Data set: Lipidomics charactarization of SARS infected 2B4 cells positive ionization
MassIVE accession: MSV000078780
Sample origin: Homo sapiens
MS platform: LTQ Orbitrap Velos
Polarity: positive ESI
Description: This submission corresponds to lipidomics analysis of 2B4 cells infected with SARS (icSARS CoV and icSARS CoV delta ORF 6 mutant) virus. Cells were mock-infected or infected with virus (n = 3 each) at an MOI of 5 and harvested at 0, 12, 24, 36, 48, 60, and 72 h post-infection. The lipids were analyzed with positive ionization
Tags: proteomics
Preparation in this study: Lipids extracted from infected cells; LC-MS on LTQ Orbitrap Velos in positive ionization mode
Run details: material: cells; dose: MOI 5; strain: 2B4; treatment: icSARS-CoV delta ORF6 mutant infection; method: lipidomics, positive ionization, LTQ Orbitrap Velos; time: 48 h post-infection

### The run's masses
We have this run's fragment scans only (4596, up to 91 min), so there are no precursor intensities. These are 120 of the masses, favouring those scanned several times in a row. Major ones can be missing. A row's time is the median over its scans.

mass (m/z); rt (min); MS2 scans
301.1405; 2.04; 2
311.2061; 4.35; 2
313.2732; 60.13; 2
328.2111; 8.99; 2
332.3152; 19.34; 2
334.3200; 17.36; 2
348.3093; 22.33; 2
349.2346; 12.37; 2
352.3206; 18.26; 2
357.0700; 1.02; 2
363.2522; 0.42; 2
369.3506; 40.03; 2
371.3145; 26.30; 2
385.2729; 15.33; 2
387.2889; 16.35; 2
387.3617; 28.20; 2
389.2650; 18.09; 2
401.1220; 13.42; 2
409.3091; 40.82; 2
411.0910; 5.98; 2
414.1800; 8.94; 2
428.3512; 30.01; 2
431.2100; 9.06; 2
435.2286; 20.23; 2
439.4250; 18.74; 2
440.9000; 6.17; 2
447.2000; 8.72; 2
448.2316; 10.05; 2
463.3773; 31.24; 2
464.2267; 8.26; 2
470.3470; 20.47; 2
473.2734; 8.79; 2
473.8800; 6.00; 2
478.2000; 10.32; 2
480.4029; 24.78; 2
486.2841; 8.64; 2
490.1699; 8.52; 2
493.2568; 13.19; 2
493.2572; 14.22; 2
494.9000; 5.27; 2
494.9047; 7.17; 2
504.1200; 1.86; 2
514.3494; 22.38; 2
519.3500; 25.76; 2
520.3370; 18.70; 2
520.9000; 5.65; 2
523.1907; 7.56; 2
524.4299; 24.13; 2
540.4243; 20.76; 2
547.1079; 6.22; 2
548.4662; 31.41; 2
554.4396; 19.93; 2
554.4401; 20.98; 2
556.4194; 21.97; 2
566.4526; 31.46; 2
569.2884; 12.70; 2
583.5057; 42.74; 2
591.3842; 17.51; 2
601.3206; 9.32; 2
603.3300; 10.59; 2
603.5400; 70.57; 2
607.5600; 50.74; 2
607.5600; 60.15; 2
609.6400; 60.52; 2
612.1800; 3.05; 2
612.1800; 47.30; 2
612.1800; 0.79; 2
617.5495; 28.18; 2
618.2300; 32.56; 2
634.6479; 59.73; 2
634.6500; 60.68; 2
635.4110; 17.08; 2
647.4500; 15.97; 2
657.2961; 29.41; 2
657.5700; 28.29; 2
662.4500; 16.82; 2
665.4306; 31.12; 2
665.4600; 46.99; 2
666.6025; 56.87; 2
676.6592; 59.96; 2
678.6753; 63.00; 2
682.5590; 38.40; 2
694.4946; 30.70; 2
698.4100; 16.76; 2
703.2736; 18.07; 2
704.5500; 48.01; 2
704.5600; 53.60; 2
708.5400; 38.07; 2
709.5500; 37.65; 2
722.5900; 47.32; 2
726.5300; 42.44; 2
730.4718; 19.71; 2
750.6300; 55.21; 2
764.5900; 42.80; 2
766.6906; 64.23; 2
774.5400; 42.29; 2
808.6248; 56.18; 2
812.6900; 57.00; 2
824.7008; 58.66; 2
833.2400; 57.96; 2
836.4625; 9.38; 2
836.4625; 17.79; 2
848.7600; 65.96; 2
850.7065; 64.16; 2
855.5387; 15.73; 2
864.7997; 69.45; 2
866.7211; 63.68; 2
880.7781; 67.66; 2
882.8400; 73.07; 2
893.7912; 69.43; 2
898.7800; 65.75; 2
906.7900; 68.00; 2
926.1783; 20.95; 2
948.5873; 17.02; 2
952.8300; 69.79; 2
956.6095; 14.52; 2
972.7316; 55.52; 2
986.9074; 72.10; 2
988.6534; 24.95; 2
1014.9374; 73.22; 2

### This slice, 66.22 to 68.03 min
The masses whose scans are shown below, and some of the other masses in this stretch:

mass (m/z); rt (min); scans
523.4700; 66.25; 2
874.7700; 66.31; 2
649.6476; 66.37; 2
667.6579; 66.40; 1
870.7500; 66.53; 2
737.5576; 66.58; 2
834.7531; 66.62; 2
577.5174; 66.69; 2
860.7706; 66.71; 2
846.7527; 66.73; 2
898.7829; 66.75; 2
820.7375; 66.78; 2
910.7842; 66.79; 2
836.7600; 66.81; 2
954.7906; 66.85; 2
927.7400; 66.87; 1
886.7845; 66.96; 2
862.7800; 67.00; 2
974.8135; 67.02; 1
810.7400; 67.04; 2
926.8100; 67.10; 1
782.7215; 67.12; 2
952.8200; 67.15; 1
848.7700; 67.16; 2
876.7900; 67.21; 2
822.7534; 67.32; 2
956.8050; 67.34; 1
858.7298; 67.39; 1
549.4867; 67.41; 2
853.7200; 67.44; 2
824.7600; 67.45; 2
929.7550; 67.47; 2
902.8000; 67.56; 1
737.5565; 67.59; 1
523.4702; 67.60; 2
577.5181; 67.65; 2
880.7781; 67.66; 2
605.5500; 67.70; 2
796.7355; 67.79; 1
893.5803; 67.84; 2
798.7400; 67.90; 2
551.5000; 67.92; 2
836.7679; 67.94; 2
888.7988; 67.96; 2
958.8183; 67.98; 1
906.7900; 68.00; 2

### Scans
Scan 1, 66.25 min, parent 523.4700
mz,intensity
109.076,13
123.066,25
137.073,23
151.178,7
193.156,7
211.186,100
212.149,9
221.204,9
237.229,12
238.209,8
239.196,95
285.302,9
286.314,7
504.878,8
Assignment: The ion is C33H63O4+. This scan alone may not settle the call.

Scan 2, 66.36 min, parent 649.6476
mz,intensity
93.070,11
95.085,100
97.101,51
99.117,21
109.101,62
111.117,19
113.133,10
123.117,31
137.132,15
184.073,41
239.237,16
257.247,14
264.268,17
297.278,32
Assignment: Ranked ion formulas (unconfirmed): C43H85O3+, score 0.72. If right, neutral C43H84O3, [M+H]+. If C43H85O3+: fragments: 297.278 C19H37O2+, 257.247 C16H33O2+, 239.237 C16H31O+, 137.132 C10H17+, 123.117 C9H15+, 113.133 C8H17+, 111.117 C8H15+, 109.101 C8H13+, 99.117 C7H15+, 97.101 C7H13+, 95.085 C7H11+, 93.070 C7H9+.

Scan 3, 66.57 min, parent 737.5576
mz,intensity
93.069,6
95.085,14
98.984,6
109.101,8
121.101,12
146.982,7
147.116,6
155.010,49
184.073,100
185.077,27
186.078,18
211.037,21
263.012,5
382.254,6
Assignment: Likely the lipid SM 37:5;O2 (C42H77N2O6P, [M+H]+).
Peak assignments:
- 93.069: C7H9+
- 95.085: C7H11+
- 98.984: H4O4P+
- 109.101: C8H13+
- 121.101: C9H13+
- 147.116: C11H15+
- 155.010: C3H8O5P+
- 184.073: C5H15NO4P+
- 211.037: C6H12O6P+
- 382.254: C28H32N+

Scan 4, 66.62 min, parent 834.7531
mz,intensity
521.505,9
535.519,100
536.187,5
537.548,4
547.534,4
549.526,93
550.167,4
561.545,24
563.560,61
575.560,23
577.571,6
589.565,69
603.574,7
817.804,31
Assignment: The ion is C52H100NO6+. This scan alone may not settle the call.

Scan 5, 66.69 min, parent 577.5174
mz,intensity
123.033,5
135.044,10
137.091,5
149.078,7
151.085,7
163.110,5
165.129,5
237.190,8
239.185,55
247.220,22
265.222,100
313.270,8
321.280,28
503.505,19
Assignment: The ion is C37H69O4+. This scan alone may not settle the call. Much of the strong signal is not assigned to this ion.

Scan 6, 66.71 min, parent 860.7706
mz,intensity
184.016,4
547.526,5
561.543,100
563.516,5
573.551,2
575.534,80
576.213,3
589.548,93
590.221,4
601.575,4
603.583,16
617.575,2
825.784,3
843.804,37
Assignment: The ion is C54H102NO6+. This scan alone may not settle the call.

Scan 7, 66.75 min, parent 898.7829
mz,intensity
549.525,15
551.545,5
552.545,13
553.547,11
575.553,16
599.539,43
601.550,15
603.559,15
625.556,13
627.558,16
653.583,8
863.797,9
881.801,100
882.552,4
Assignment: Tentative composition C57H104NO6+.
Peak assignments:
- 549.525: C36H69O3+
- 575.553: C42H71+
- 599.539: C40H71O3+
- 603.559: C39H73NO3+•
- 625.556: C42H73O3+
- 627.558: C41H73NO3+•

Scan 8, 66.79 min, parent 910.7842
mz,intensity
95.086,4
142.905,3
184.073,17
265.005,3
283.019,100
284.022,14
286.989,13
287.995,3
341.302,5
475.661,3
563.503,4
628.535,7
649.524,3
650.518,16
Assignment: Tentative composition C58H104NO6+. Much of the strong signal is not assigned to this ion.

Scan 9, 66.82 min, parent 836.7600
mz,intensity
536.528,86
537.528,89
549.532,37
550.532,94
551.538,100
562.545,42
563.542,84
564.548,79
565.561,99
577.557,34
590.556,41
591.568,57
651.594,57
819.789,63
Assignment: Tentative composition C52H100NO6+. What was isolated is the M+2 isotope of that ion.

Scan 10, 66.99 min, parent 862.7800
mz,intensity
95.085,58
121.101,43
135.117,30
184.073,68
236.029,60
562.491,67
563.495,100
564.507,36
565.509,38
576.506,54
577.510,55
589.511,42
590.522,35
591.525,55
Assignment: Small ions: 135.117 C10H15+, 121.101 C9H13+, 95.085 C7H11+.

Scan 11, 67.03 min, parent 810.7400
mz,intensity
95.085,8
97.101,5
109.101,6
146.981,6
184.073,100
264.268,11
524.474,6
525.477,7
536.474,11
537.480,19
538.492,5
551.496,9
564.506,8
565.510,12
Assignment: Small ions: 109.101 C8H13+, 95.085 C7H11+.

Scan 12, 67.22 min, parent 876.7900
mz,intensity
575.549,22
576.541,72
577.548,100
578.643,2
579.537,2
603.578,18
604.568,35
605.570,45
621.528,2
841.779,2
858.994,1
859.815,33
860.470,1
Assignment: The ion is C55H104NO6+. What was isolated is the M+2 isotope of that ion.

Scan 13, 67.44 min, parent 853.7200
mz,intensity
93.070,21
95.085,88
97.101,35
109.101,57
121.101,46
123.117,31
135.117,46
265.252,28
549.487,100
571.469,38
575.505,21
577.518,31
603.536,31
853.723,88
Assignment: C53H98NaO6+; most likely C53H98O6 as [M+Na]+. No structure assigned. Likely class: Glycerolipids. This scan alone may not settle the call.
Peak assignments:
- 93.070: C7H9+
- 95.085: C7H11+
- 97.101: C7H13+
- 109.101: C8H13+
- 121.101: C9H13+
- 123.117: C9H15+
- 135.117: C10H15+
- 265.252: C18H33O+
- 575.505: C37H67O4+
- 603.536: C39H71O4+
- 853.723: precursor

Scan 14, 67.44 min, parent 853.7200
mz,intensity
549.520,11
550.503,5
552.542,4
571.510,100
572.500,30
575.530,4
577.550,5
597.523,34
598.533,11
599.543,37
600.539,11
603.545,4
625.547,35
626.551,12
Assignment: C53H98NaO6+; most likely C53H98O6 as [M+Na]+. No structure assigned. Likely class: Glycerolipids. This scan alone may not settle the call.
Peak assignments:
- 549.520: C34H70NaO3+
- 571.510: C38H67O3+
- 577.550: C36H74NaO3+
- 598.533: C40H70O3+•
- 603.545: C41H72NaO+

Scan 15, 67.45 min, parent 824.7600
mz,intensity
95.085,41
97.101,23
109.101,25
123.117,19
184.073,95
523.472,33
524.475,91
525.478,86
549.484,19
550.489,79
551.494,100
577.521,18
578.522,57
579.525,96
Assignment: Small ions: 123.117 C9H15+, 109.101 C8H13+, 97.101 C7H13+, 95.085 C7H11+.

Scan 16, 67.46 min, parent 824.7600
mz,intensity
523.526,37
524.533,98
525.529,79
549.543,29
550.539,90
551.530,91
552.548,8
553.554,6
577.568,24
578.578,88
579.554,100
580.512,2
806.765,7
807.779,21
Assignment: Tentative composition C51H100NO6+. What was isolated is the M+2 isotope of that ion.

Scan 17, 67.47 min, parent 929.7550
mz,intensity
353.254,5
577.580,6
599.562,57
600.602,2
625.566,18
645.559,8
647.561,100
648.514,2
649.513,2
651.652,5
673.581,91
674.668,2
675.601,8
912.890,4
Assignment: Tentative composition C59H102NaO6+.
Peak assignments:
- 599.562: C37H75O5+
- 647.561: C41H75O5+
- 675.601: C45H80NaO2+

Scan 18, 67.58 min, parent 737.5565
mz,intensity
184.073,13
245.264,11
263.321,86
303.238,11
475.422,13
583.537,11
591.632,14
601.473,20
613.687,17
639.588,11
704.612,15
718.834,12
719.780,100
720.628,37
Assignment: Tentative composition C42H78N2O6P+. This scan alone may not settle the call. Much of the strong signal is not assigned to this ion.

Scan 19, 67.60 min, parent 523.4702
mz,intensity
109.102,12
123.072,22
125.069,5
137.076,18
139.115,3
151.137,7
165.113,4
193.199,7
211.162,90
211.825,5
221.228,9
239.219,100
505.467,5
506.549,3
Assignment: The ion is C33H63O4+. This scan alone may not settle the call. Much of the strong signal is not assigned to this ion.

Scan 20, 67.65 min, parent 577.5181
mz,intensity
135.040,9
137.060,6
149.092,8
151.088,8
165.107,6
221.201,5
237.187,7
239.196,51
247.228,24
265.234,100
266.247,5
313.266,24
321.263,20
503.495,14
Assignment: The ion is C37H69O4+. This scan alone may not settle the call. Much of the strong signal is not assigned to this ion.

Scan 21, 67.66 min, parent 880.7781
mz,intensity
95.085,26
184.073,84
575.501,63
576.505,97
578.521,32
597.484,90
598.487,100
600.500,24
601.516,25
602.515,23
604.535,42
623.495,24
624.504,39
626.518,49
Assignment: Small ions: 95.085 C7H11+.

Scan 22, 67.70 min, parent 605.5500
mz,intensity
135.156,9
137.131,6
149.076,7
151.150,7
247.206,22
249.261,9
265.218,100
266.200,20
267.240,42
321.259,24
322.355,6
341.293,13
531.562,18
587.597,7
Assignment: Tentative composition C39H73O4+.

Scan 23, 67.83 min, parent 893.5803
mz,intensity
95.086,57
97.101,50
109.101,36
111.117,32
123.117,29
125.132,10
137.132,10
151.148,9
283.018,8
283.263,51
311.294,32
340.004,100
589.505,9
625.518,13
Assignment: Small ions: 151.148 C11H19+, 137.132 C10H17+, 125.132 C9H17+, 123.117 C9H15+, 111.117 C8H15+, 109.101 C8H13+, 97.101 C7H13+, 95.086 C7H11+.

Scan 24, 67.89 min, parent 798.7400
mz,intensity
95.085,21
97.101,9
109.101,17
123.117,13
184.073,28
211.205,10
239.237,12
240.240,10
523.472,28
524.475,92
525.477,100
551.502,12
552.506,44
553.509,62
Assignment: Tentative composition C49H98NO6+. What was isolated is the M+2 isotope of that ion.

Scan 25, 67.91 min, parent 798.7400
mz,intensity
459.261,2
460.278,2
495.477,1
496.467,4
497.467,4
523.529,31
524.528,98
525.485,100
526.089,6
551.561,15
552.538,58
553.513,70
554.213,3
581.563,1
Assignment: Tentative composition C49H98NO6+. What was isolated is the M+2 isotope of that ion.

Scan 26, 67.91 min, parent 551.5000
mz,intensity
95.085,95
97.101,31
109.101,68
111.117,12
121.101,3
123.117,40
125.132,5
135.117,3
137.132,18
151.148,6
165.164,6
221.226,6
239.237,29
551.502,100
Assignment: The ion is C35H67O4+. Likely class: Glycerolipids.
Peak assignments:
- 95.085: C7H11+
- 97.101: C7H13+
- 109.101: C8H13+
- 111.117: C8H15+
- 123.117: C9H15+
- 125.132: C9H17+
- 137.132: C10H17+
- 151.148: C11H19+
- 165.164: C12H21+
- 221.226: C16H29+
- 239.237: C16H31O+
- 551.502: precursor

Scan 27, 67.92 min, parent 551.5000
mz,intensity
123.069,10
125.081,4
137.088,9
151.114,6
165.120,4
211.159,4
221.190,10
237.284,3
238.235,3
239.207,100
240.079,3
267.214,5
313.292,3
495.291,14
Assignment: The ion is C35H67O4+. This scan alone may not settle the call.

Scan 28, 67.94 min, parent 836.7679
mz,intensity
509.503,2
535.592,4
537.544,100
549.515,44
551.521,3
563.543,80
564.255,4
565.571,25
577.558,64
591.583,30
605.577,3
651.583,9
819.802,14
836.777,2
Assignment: The ion is C52H102NO6+. This scan alone may not settle the call.

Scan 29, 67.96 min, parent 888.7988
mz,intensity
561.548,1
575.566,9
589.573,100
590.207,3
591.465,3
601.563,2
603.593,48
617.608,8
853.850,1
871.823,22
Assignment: The ion is C56H106NO6+. This scan alone may not settle the call.

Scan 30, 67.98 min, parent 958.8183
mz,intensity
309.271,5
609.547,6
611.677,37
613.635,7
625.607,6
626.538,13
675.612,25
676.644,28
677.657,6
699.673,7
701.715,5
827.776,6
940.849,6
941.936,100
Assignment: Tentative composition C63H108NO5+. Another ion of the same compound would help confirm this.

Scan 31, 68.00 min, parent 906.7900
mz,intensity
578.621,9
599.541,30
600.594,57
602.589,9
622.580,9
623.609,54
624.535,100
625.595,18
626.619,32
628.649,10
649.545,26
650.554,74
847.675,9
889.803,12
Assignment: Tentative composition C59H104NO5+. Another ion of the same compound would help confirm this.
Peak assignments:
- 578.621: C39H80NO+
- 600.594: C37H78NO4+
- 602.589: C40H76NO2+
- 624.535: C41H70NO3+
- 649.545: C43H71NO3+•

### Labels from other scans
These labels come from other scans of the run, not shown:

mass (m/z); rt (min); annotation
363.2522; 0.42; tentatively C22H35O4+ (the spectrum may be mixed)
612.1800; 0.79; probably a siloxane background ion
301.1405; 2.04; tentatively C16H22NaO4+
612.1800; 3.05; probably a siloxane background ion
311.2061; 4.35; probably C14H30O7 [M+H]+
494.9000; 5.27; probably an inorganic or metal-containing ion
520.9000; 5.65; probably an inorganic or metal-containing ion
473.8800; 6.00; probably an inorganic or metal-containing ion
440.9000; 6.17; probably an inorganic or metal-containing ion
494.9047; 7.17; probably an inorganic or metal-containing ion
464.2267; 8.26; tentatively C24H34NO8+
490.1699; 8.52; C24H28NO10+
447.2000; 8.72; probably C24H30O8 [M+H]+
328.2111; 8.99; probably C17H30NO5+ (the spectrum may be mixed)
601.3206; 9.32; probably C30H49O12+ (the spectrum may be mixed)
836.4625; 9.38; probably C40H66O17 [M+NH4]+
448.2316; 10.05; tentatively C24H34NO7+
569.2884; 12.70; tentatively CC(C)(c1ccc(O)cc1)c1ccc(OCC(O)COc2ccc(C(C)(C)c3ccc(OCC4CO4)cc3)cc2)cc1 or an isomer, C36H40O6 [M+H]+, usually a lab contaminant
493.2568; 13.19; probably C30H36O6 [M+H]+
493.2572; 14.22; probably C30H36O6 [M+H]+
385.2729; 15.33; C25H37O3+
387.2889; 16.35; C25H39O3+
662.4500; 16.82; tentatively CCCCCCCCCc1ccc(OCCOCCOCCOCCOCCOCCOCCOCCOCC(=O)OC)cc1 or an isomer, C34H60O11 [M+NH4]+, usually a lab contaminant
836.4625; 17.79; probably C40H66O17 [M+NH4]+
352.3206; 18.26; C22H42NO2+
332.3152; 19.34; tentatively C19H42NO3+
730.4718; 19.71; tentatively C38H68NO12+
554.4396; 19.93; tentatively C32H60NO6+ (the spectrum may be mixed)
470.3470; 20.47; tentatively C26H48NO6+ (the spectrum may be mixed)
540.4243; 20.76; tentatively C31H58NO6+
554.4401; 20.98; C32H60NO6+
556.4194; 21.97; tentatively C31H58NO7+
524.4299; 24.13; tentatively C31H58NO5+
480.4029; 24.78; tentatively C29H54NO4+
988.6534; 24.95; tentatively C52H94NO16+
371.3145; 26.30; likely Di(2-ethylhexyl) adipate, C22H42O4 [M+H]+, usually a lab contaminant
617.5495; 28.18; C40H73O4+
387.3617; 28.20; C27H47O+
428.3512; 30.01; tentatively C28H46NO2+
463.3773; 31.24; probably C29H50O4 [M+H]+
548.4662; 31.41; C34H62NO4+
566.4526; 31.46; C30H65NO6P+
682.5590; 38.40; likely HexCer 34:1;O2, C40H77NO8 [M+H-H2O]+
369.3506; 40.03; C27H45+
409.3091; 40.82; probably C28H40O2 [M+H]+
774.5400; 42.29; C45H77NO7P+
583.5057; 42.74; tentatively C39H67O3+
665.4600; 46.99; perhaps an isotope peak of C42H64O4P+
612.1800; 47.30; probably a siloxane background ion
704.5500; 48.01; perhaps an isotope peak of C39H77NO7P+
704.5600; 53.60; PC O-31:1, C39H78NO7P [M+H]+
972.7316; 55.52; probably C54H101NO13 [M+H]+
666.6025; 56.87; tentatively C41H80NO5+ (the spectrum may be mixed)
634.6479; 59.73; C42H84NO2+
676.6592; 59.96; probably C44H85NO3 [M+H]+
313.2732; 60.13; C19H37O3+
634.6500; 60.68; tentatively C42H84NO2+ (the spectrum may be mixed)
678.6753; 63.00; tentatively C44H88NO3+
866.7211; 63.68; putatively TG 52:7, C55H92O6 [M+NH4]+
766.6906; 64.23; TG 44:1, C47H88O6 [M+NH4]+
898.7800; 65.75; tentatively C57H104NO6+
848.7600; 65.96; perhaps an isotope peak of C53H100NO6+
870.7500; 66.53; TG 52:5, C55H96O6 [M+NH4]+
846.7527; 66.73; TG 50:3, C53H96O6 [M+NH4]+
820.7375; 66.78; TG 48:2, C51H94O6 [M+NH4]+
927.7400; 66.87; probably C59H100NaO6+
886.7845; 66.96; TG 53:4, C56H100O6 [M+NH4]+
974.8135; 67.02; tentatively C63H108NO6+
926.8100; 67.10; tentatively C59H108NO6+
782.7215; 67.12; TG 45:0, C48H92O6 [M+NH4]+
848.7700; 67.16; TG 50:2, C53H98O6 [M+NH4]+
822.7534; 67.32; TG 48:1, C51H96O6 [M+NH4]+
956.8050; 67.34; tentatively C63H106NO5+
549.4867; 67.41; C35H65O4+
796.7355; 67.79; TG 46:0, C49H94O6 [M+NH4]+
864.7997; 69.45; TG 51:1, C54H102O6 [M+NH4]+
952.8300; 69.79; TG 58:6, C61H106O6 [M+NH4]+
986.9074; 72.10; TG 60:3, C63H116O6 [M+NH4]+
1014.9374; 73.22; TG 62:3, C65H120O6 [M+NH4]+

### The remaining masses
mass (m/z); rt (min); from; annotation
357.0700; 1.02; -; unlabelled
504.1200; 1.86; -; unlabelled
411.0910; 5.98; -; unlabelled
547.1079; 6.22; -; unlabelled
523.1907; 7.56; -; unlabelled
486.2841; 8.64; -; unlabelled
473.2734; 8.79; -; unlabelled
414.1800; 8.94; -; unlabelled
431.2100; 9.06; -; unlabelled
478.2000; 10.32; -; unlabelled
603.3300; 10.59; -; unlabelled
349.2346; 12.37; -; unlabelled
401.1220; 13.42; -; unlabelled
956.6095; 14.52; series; likely a PEG-type polymer or detergent, one of a series with steps of C2H4O
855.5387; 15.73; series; likely a PEG-type polymer or detergent, one of a series with steps of C2H4O
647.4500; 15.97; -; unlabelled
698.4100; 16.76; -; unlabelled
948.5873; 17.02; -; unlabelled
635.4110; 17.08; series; likely a PEG-type polymer or detergent, one of a series with steps of C2H4O
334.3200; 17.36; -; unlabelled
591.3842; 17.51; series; likely a PEG-type polymer or detergent, one of a series with steps of C2H4O
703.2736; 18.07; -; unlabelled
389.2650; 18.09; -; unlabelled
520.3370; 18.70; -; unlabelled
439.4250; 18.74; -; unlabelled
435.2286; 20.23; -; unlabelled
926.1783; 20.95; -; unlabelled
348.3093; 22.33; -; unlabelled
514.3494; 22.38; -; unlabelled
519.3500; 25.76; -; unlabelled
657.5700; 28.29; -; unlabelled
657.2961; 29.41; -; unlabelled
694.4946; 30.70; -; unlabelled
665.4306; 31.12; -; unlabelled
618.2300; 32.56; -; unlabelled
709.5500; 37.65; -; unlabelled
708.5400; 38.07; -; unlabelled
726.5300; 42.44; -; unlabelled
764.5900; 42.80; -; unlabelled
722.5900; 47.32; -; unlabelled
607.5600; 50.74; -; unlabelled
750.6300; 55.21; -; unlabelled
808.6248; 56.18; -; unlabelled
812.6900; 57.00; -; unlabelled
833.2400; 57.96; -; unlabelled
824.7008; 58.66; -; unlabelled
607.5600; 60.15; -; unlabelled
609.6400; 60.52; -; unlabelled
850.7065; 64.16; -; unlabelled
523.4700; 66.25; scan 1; probably C33H63O4+
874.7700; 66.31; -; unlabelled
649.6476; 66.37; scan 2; unlabelled
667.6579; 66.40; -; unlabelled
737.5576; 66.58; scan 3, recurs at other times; likely SM 37:5;O2, C42H77N2O6P [M+H]+ (perhaps background, or a peak's tail)
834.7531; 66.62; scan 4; probably C52H100NO6+
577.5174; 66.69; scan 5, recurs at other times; probably C37H69O4+ (the spectrum may be mixed) (perhaps background, or a peak's tail)
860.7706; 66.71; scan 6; probably C54H102NO6+
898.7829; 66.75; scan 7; tentatively C57H104NO6+
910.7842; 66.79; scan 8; tentatively C58H104NO6+ (the spectrum may be mixed)
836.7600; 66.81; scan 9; perhaps an isotope peak of C52H100NO6+
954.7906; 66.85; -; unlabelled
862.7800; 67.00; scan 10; unlabelled
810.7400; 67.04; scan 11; unlabelled
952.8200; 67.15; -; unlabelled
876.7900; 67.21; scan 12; perhaps an isotope peak of C55H104NO6+
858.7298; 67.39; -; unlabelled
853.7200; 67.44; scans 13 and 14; probably C53H98O6 [M+Na]+
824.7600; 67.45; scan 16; perhaps an isotope peak of C51H100NO6+
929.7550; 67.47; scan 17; tentatively C59H102NaO6+
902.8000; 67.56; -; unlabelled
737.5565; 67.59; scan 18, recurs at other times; tentatively C42H78N2O6P+ (the spectrum may be mixed) (perhaps background, or a peak's tail)
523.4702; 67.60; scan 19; probably C33H63O4+ (the spectrum may be mixed)
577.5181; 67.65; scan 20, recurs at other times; probably C37H69O4+ (the spectrum may be mixed) (perhaps background, or a peak's tail)
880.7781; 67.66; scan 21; unlabelled
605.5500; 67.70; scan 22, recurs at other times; tentatively C39H73O4+ (perhaps background, or a peak's tail)
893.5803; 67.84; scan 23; unlabelled
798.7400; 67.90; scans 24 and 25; perhaps an isotope peak of C49H98NO6+
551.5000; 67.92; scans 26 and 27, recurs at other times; C35H67O4+ (perhaps background, or a peak's tail)
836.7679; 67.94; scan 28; probably C52H102NO6+
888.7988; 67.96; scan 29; probably C56H106NO6+
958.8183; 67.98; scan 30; tentatively C63H108NO5+
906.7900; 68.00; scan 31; tentatively C59H104NO5+
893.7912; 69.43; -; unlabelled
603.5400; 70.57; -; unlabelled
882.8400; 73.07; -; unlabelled